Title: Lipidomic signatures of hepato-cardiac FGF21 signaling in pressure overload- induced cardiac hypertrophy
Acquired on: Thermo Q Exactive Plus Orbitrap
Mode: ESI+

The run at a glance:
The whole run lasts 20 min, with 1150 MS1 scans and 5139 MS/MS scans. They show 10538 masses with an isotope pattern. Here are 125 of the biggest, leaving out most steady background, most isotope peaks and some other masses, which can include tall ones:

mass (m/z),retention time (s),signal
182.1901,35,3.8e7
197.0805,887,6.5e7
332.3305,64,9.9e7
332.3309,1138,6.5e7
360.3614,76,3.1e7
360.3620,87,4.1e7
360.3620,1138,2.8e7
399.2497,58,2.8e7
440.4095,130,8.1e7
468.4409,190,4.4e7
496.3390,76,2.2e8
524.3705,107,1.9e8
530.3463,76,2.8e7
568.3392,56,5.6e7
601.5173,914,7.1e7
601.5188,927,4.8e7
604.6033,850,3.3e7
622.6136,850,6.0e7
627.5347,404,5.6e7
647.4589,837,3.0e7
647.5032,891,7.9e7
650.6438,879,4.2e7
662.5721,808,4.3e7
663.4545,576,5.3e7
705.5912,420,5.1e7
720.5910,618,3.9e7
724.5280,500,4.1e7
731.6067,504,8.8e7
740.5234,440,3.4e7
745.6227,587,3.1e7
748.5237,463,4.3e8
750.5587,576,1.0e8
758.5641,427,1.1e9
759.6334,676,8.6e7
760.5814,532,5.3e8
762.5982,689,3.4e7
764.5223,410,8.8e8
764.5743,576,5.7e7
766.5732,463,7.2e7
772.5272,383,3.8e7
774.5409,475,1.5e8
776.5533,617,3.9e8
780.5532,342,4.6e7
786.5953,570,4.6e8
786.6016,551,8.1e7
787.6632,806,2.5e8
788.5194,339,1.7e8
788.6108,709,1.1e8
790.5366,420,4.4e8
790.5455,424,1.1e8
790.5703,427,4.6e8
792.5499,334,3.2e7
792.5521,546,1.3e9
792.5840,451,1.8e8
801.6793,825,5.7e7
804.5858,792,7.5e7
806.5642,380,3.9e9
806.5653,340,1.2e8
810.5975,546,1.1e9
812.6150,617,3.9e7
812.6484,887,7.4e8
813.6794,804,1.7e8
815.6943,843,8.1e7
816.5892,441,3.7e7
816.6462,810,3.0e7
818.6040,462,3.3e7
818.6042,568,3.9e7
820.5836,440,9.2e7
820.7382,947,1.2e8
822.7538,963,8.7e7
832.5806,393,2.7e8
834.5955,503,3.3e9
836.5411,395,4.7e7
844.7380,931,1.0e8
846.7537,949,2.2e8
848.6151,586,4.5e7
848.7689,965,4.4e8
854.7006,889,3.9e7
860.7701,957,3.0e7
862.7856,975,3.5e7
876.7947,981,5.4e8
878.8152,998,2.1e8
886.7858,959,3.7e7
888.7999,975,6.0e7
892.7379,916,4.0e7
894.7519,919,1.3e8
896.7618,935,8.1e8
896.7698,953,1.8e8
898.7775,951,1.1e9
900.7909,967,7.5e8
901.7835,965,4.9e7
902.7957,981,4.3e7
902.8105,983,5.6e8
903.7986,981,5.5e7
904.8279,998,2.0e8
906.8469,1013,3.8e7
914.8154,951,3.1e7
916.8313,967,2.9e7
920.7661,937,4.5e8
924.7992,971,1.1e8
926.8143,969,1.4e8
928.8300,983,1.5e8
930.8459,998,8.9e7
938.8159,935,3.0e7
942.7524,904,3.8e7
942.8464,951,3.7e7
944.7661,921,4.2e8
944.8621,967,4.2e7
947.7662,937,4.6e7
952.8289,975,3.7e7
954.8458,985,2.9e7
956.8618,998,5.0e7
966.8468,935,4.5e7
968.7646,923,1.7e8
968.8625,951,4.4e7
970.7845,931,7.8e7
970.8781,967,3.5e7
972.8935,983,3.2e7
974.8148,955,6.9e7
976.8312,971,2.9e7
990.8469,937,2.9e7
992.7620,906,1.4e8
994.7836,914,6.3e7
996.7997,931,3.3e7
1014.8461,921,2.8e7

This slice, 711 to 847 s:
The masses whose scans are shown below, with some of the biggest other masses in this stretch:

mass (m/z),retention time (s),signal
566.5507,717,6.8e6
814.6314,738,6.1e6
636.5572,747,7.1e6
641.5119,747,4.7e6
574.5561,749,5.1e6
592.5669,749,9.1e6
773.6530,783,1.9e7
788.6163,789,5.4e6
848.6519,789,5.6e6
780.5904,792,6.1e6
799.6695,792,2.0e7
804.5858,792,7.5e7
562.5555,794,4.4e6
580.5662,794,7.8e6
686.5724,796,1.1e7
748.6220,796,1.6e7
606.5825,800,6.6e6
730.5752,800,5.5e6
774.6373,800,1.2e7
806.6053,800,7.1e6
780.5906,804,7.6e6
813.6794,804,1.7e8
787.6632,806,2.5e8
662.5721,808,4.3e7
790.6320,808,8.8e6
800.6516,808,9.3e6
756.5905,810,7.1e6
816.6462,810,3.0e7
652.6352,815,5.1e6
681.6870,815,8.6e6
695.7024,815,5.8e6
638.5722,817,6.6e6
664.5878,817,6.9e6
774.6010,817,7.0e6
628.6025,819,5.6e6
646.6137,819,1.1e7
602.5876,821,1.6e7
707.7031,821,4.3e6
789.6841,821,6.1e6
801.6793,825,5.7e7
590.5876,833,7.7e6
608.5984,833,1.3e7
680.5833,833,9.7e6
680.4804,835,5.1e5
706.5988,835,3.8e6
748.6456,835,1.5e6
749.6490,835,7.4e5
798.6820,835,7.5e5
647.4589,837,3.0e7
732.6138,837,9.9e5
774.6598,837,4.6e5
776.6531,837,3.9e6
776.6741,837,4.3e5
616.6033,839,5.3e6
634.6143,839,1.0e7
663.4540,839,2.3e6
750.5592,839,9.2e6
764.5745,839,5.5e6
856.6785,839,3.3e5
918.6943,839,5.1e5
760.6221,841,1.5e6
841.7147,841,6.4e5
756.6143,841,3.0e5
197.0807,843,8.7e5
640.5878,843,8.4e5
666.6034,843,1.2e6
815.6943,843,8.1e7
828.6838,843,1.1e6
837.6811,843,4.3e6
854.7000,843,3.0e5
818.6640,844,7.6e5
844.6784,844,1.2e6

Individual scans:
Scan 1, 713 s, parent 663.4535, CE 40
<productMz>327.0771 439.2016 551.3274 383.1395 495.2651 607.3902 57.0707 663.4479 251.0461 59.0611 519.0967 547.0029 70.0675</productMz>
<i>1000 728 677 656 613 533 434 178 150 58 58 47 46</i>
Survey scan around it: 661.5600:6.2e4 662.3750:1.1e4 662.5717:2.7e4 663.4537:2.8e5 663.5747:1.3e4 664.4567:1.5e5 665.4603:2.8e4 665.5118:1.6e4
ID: Low-mass fragments fit 59.0611 C2H7N2+, 57.0707 C4H9+.

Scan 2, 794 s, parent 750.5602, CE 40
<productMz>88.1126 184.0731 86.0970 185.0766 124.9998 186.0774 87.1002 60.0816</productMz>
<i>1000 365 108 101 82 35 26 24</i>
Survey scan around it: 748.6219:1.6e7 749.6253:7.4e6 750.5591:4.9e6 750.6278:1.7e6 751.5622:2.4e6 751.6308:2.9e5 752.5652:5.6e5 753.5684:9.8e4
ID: Low-mass fragments fit 88.1126 C5H14N+, 86.0970 C5H12N+.

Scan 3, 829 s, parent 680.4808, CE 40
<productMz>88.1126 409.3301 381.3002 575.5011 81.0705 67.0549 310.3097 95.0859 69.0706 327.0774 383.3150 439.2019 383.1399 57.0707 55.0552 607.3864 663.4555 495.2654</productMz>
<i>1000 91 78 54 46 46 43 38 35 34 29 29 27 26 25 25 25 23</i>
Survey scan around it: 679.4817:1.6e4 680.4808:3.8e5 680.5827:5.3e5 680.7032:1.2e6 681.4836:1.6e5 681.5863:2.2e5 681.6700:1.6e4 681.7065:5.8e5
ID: Ion formula C42H67NO4P+; adduct and structure open. This ion alone may not settle the call. Estimated probability 0.93.
Annotated peaks:
  310.3097 = C20H40NO+
  81.0705 = C6H9+
  67.0549 = C5H7+

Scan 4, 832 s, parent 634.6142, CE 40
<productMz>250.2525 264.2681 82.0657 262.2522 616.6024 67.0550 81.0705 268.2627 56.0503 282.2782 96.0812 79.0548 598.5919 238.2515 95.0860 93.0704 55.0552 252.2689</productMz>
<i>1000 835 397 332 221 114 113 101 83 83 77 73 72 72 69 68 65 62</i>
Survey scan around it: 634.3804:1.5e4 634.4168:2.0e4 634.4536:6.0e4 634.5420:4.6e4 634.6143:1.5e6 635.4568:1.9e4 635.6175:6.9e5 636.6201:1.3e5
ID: Lipid: Cer 41:2;O2 (C41H79NO3, [M+H]+).
Annotated peaks:
  616.6024 = C41H78NO2+ loss of H2O
  598.5919 = C41H76NO+ loss of 2 H2O
  264.2681 = C18H34N+
  262.2522 = C18H32N+
  252.2689 = C17H34N+
  250.2525 = C17H32N+
  96.0812 = C6H10N+
  95.0860 = C7H11+
  93.0704 = C7H9+
  82.0657 = C5H8N+
  81.0705 = C6H9+
  79.0548 = C6H7+
  67.0550 = C5H7+
  56.0503 = C3H6N+
  55.0552 = C4H7+

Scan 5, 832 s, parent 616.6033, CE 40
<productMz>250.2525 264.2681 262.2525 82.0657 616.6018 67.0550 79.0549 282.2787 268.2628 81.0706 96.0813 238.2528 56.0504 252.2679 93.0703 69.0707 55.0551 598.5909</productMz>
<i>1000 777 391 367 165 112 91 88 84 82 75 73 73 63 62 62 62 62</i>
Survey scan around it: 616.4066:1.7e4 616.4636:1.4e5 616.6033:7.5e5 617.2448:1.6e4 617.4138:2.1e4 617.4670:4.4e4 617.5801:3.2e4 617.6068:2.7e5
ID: Appears at about the same time as scan 4, and the two masses fit one molecule, C41H79NO3, as [M+H]+ there and [M+H-H2O]+ here. The ion is then C41H78NO2+.
Annotated peaks:
  616.6018 = C41H78NO2+ (precursor)
  598.5909 = C41H76NO+ loss of H2O
  282.2787 = C18H36NO+
  268.2628 = C17H34NO+
  264.2681 = C18H34N+
  262.2525 = C18H32N+
  252.2679 = C17H34N+
  250.2525 = C17H32N+
  238.2528 = C16H32N+
  96.0813 = C6H10N+
  93.0703 = C7H9+
  82.0657 = C5H8N+
  81.0706 = C6H9+
  79.0549 = C6H7+
  69.0707 = C5H9+
  67.0550 = C5H7+
  56.0504 = C3H6N+
  55.0551 = C4H7+

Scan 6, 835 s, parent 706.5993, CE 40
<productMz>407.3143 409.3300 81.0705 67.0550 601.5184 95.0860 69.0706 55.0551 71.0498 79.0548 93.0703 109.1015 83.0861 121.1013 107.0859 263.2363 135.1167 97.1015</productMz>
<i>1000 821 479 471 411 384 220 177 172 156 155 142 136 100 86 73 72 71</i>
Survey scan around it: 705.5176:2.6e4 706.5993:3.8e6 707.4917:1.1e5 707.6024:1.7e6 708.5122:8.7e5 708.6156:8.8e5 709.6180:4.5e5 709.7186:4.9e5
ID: Ion formula C43H80NO6+; adduct and structure open. Estimated probability 0.94.
Annotated peaks:
  601.5184 = C39H69O4+
  263.2363 = C18H31O+
  135.1167 = C10H15+
  121.1013 = C9H13+
  109.1015 = C8H13+
  107.0859 = C8H11+
  97.1015 = C7H13+
  95.0860 = C7H11+
  93.0703 = C7H9+
  83.0861 = C6H11+
  81.0705 = C6H9+
  79.0548 = C6H7+
  71.0498 = C4H7O+
  69.0706 = C5H9+
  67.0550 = C5H7+
  55.0551 = C4H7+

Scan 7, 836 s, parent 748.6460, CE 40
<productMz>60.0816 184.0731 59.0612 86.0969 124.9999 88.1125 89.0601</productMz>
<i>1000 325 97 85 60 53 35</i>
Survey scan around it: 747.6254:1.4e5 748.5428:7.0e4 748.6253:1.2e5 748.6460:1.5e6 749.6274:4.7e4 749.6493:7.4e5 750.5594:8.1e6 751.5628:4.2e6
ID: Low-mass fragments fit 88.1125 C5H14N+, 86.0969 C5H12N+, 60.0816 C3H10N+, 59.0612 C2H7N2+.

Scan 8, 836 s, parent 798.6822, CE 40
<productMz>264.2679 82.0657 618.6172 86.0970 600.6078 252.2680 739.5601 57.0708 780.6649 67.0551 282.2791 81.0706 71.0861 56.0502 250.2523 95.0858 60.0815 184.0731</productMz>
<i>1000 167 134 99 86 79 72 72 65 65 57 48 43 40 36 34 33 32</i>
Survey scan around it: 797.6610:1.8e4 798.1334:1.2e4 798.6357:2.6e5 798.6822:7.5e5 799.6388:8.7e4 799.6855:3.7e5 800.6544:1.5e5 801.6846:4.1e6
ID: [M+H]+ of HexCer 18:1;O2/23:0, C47H91NO8 (rule-based lipid annotation).
Annotated peaks:
  618.6172 = C41H80NO2+
  600.6078 = C41H78NO+
  282.2791 = C18H36NO+
  264.2679 = C18H34N+
  252.2680 = C17H34N+
  82.0657 = C5H8N+
  81.0706 = C6H9+
  71.0861 = C5H11+
  67.0551 = C5H7+
  57.0708 = C4H9+
  56.0502 = C3H6N+

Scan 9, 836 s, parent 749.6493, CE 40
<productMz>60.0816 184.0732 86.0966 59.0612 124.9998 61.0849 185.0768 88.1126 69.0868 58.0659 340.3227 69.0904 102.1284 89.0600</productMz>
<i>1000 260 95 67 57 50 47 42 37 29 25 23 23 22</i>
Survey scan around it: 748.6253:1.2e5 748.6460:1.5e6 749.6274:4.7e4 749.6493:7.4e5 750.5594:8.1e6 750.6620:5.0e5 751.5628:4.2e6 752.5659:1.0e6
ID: Low-mass fragments fit 86.0966 C5H12N+, 60.0816 C3H10N+, 59.0612 C2H7N2+.

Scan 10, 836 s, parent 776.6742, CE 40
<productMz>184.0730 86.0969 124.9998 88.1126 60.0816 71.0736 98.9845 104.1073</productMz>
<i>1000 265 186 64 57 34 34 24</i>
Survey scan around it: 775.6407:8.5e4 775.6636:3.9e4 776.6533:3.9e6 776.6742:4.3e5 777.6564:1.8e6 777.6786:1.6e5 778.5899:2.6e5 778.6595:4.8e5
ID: Low-mass fragments fit 88.1126 C5H14N+, 86.0969 C5H12N+, 60.0816 C3H10N+. The spectrum may be mixed.

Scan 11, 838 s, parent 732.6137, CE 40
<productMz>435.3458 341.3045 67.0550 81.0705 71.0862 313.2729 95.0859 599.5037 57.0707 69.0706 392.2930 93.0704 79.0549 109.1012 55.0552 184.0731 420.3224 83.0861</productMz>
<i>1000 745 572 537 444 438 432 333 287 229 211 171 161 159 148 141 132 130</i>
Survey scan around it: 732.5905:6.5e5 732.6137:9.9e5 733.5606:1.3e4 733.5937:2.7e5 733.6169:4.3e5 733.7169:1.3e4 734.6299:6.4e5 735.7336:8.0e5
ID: Level 3: TG 42:4 | C45H78O6 | [M+NH4]+.
Annotated peaks:
  599.5037 = C39H67O4+
  435.3458 = C27H47O4+
  420.3224 = C26H44O4+•
  392.2930 = C24H40O4+•
  341.3045 = C21H41O3+
  313.2729 = C19H37O3+
  109.1012 = C8H13+
  95.0859 = C7H11+
  93.0704 = C7H9+
  83.0861 = C6H11+
  81.0705 = C6H9+
  79.0549 = C6H7+
  71.0862 = C5H11+
  69.0706 = C5H9+
  67.0550 = C5H7+
  57.0707 = C4H9+
  55.0552 = C4H7+

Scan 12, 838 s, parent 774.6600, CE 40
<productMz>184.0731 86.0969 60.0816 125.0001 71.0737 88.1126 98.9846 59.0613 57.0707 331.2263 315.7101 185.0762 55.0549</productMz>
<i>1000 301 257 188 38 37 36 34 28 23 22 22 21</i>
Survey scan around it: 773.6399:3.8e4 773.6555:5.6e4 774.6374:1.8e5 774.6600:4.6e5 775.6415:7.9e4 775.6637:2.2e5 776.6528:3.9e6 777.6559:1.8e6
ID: Low-mass fragments fit 86.0969 C5H12N+, 60.0816 C3H10N+.

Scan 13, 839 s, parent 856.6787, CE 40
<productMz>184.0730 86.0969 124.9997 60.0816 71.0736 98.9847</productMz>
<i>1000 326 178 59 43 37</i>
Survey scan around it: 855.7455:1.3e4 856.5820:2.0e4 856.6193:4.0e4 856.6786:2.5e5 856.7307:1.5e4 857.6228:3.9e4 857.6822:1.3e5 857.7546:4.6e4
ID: Ion formula C49H95NO8P+; adduct and structure open. Estimated probability 0.99.
Annotated peaks:
  184.0730 = C5H15NO4P+
  124.9997 = C2H6O4P+
  86.0969 = C5H12N+
  60.0816 = C3H10N+

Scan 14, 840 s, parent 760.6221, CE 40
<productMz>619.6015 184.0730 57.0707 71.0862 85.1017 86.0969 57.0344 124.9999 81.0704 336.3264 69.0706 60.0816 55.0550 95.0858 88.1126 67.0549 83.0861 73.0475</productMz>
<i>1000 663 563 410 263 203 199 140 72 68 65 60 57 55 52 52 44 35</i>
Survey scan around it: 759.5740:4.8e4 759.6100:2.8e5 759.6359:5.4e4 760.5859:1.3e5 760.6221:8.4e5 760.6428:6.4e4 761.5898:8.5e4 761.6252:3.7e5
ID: Ion formula C43H87NO7P+; adduct and structure open. Estimated probability 0.98.
Annotated peaks:
  619.6015 = C41H79O3+
  336.3264 = C22H42NO+
  184.0730 = C5H15NO4P+
  124.9999 = C2H6O4P+
  95.0858 = C7H11+
  88.1126 = C5H14N+
  86.0969 = C5H12N+
  85.1017 = C6H13+
  83.0861 = C6H11+
  81.0704 = C6H9+
  71.0862 = C5H11+
  69.0706 = C5H9+
  67.0549 = C5H7+
  60.0816 = C3H10N+
  57.0707 = C4H9+
  57.0344 = C3H5O+
  55.0550 = C4H7+

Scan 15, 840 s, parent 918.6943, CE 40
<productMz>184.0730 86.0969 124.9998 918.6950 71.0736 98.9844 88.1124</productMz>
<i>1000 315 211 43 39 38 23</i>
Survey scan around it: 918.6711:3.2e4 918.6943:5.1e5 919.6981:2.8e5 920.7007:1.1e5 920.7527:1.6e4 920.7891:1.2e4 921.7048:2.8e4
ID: phosphatidylcholine; PC 46:6; C54H96NO8P; [M+H]+.
Annotated peaks:
  918.6950 = C54H97NO8P+ (precursor)
  184.0730 = C5H15NO4P+
  124.9998 = C2H6O4P+
  86.0969 = C5H12N+

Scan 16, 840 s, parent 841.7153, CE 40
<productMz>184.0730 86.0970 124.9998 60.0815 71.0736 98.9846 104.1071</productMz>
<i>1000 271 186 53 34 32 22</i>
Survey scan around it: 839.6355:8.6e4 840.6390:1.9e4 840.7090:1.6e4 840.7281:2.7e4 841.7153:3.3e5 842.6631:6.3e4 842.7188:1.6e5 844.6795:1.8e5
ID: [M+H]+ of SM 44:2;O2, C49H97N2O6P (rule-based lipid annotation).
Annotated peaks:
  184.0730 = C5H15NO4P+
  124.9998 = C2H6O4P+
  86.0970 = C5H12N+
  60.0815 = C3H10N+

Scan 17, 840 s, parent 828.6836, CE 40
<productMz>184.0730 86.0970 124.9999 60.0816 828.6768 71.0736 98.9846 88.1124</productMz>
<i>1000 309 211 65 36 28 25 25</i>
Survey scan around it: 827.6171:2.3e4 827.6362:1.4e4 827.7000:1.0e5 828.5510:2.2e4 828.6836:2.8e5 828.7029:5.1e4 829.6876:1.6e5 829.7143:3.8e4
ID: Level 3: PC O-40:2 | C48H94NO7P | [M+H]+. Sum composition; the individual chains are not resolved.
Annotated peaks:
  828.6768 = C48H95NO7P+ (precursor)
  184.0730 = C5H15NO4P+
  124.9999 = C2H6O4P+
  86.0970 = C5H12N+
  60.0816 = C3H10N+

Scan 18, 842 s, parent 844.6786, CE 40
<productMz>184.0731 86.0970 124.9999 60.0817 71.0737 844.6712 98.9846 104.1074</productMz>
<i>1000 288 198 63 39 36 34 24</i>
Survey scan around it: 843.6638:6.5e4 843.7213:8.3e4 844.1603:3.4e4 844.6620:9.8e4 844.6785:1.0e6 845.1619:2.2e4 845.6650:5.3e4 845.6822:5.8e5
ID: Fragments are those of a phosphatidylcholine. Mass fits PC 40:1, C48H94NO8P, as [M+H]+.
Annotated peaks:
  184.0731 = C5H15NO4P+
  124.9999 = C2H6O4P+
  86.0970 = C5H12N+
  60.0817 = C3H10N+

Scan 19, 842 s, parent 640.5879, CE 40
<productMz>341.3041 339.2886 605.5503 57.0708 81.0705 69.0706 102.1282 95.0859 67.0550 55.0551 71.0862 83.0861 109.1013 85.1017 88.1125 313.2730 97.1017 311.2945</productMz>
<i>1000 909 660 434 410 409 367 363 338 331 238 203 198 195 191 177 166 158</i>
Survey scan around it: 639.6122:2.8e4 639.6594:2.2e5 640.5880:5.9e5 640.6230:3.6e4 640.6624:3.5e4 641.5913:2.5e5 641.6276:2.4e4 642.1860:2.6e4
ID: Ion formula C39H78NO5+; adduct and structure open. Estimated probability 1.00. Class: Glycerolipids.
Annotated peaks:
  605.5503 = C39H73O4+ loss of H2O + NH3
  341.3041 = C21H41O3+
  339.2886 = C21H39O3+
  313.2730 = C19H37O3+
  311.2945 = C20H39O2+
  109.1013 = C8H13+
  97.1017 = C7H13+
  95.0859 = C7H11+
  85.1017 = C6H13+
  83.0861 = C6H11+
  81.0705 = C6H9+
  71.0862 = C5H11+
  69.0706 = C5H9+
  67.0550 = C5H7+
  57.0708 = C4H9+
  55.0551 = C4H7+

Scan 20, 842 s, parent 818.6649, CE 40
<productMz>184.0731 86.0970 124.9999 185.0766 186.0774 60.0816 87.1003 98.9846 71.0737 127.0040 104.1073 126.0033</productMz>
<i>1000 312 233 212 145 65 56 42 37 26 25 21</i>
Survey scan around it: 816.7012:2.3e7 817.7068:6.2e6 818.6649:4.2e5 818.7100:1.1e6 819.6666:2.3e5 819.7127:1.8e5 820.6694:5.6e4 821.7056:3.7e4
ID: Likely formula C46H92NO8P ([M+H]+, ion C46H93NO8P+). Estimated probability 0.97. Class: Glycerophospholipids.
Annotated peaks:
  184.0731 = C5H15NO4P+
  124.9999 = C2H6O4P+
  98.9846 = H4O4P+
  86.0970 = C5H12N+
  60.0816 = C3H10N+

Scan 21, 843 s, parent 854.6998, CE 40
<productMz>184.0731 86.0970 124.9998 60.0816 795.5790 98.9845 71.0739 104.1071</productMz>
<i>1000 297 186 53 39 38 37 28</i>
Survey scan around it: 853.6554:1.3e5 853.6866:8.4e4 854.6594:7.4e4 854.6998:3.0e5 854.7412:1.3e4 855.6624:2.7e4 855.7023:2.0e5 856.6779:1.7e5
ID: Lipid: PC O-42:3 (C50H96NO7P, [M+H]+).
Annotated peaks:
  184.0731 = C5H15NO4P+
  124.9998 = C2H6O4P+
  86.0970 = C5H12N+
  60.0816 = C3H10N+

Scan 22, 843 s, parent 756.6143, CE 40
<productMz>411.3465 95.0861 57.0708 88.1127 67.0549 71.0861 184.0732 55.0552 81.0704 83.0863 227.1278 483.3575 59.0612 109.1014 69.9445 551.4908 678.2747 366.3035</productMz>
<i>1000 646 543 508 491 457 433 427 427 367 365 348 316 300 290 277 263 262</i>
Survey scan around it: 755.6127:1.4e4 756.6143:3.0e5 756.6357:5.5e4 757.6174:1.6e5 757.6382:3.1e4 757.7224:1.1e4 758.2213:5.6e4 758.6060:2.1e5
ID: Low-mass fragments fit 109.1014 C8H13+, 95.0861 C7H11+, 88.1127 C5H14N+, 83.0863 C6H11+, 81.0704 C6H9+, 71.0861 C5H11+, 67.0549 C5H7+, 59.0612 C2H7N2+, 57.0708 C4H9+, 55.0552 C4H7+. Tentative formulas, best first: C47H82NO6+, score 0.47.

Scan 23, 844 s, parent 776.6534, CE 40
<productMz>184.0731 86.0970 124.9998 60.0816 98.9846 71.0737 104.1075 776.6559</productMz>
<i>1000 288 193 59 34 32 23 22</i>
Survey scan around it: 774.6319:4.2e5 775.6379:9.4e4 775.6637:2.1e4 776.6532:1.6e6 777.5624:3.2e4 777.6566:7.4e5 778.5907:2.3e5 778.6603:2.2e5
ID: Lipid: PC O-36:0 (C44H90NO7P, [M+H]+).
Annotated peaks:
  776.6559 = C44H91NO7P+ (precursor)
  184.0731 = C5H15NO4P+
  124.9998 = C2H6O4P+
  86.0970 = C5H12N+
  60.0816 = C3H10N+

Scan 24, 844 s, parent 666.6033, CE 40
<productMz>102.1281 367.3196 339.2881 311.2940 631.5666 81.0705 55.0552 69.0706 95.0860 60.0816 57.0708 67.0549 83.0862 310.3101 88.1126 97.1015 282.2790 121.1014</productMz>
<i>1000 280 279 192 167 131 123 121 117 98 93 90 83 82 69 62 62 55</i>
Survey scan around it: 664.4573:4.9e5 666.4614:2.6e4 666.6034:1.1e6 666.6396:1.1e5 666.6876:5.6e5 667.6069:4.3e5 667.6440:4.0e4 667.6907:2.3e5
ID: Ion formula C41H80NO5+; adduct and structure open. Estimated probability 0.97.
Annotated peaks:
  631.5666 = C41H75O4+ loss of H2O + NH3
  367.3196 = C23H43O3+
  311.2940 = C20H39O2+
  310.3101 = C20H40NO+
  282.2790 = C18H36NO+
  121.1014 = C9H13+
  97.1015 = C7H13+
  95.0860 = C7H11+
  83.0862 = C6H11+
  81.0705 = C6H9+
  69.0706 = C5H9+
  67.0549 = C5H7+
  57.0708 = C4H9+
  55.0552 = C4H7+

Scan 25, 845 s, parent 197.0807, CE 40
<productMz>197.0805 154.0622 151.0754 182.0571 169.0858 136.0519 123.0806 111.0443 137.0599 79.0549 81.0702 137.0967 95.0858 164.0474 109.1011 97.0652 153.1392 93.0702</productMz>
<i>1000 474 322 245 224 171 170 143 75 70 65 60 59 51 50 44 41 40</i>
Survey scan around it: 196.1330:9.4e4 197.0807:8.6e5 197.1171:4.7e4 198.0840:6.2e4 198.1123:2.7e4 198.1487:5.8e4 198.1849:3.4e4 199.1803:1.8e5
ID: Ion formula C10H13O4+; adduct and structure open. Estimated probability 1.00.
Annotated peaks:
  197.0805 = C10H13O4+ (precursor)
  182.0571 = C9H10O4+•
  169.0858 = C9H13O3+ loss of CO
  164.0474 = C9H8O3+•
  154.0622 = C8H10O3+•
  151.0754 = C9H11O2+ loss of CH2O2
  137.0599 = C8H9O2+ loss of C2H4O2
  136.0519 = C8H8O2+•
  123.0806 = C8H11O+ loss of C2H2O3
  111.0443 = C6H7O2+ loss of C4H6O2
  109.1011 = C8H13+ loss of C2O4
  97.0652 = C6H9O+
  95.0858 = C7H11+
  93.0702 = C7H9+
  81.0702 = C6H9+
  79.0549 = C6H7+

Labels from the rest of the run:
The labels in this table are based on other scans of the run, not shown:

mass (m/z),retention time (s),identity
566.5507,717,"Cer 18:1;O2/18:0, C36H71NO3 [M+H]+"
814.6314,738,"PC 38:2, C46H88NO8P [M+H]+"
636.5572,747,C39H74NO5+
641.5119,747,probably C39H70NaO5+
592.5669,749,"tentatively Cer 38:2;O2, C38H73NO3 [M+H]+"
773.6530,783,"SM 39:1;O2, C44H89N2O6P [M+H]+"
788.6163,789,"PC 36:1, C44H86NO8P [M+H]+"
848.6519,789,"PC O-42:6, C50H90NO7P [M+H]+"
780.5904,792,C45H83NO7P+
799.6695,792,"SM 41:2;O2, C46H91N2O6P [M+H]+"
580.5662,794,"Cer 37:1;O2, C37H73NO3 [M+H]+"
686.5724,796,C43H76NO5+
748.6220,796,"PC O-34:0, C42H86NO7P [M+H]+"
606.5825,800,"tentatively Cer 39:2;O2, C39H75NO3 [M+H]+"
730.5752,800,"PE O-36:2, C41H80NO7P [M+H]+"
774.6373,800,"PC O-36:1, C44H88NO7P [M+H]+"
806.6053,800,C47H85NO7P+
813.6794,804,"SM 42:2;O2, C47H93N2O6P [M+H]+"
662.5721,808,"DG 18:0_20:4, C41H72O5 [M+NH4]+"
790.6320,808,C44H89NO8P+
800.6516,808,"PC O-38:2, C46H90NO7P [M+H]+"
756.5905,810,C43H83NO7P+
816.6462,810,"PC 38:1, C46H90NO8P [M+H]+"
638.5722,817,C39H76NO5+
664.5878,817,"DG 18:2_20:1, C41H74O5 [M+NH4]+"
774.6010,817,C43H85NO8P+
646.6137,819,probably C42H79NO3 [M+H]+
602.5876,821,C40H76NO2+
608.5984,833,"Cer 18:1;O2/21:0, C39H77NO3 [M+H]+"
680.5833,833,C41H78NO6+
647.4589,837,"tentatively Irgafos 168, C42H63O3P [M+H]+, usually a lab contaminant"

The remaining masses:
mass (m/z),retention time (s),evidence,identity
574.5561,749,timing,probably [M+H-H2O]+ of the molecule that gives 592.5669 (tentatively Cer 38:2;O2)
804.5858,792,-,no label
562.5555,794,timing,probably [M+H-H2O]+ of the molecule that gives 580.5662 (Cer 37:1;O2)
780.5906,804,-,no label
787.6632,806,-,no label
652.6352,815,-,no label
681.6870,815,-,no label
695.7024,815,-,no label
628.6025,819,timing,probably [M+H-H2O]+ of the molecule that gives 646.6137 (C42H79NO3)
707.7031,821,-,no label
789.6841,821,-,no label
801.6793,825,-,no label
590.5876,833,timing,probably [M+H-H2O]+ of the molecule that gives 608.5984 (Cer 18:1;O2/21:0)
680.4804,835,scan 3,probably C42H67NO4P+
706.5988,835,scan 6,C43H80NO6+
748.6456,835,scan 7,no label
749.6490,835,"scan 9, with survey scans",probably an isotope peak of 748.6456
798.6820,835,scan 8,"HexCer 18:1;O2/23:0, C47H91NO8 [M+H]+"
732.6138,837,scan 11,"TG 42:4, C45H78O6 [M+NH4]+"
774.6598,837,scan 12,no label
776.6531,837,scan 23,"PC O-36:0, C44H90NO7P [M+H]+"
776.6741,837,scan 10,no label
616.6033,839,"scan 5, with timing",probably [M+H-H2O]+ of the molecule that gives 634.6143 (Cer 41:2;O2)
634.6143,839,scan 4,"Cer 41:2;O2, C41H79NO3 [M+H]+"
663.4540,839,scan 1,no label
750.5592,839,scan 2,no label
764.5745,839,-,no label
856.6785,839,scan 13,C49H95NO8P+
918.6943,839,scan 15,"PC 46:6, C54H96NO8P [M+H]+"
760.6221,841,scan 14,C43H87NO7P+
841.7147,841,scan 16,"SM 44:2;O2, C49H97N2O6P [M+H]+"
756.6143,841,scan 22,no label
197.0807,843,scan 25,C10H13O4+
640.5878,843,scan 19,C39H78NO5+
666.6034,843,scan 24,C41H80NO5+
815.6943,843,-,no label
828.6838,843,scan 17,"PC O-40:2, C48H94NO7P [M+H]+"
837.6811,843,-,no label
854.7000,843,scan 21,"PC O-42:3, C50H96NO7P [M+H]+"
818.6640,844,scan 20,probably C46H92NO8P [M+H]+
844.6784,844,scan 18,"PC 40:1, C48H94NO8P [M+H]+"

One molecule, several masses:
- At 749 s, 2 masses probably come from one molecule, tentatively Cer 38:2;O2 (C38H73NO3): 592.5669 [M+H]+ and 574.5561 [M+H-H2O]+.
- At 794 s, 2 masses probably come from one molecule, Cer 37:1;O2 (C37H73NO3): 580.5662 [M+H]+ and 562.5555 [M+H-H2O]+.
- At 819 s, 2 masses probably come from one molecule, C42H79NO3: 646.6137 [M+H]+ and 628.6025 [M+H-H2O]+.
- At 833 s, 2 masses probably come from one molecule, Cer 18:1;O2/21:0 (C39H77NO3): 608.5984 [M+H]+ and 590.5876 [M+H-H2O]+.
- At 839 s, 2 masses probably come from one molecule, Cer 41:2;O2 (C41H79NO3): 634.6143 [M+H]+ and 616.6033 [M+H-H2O]+.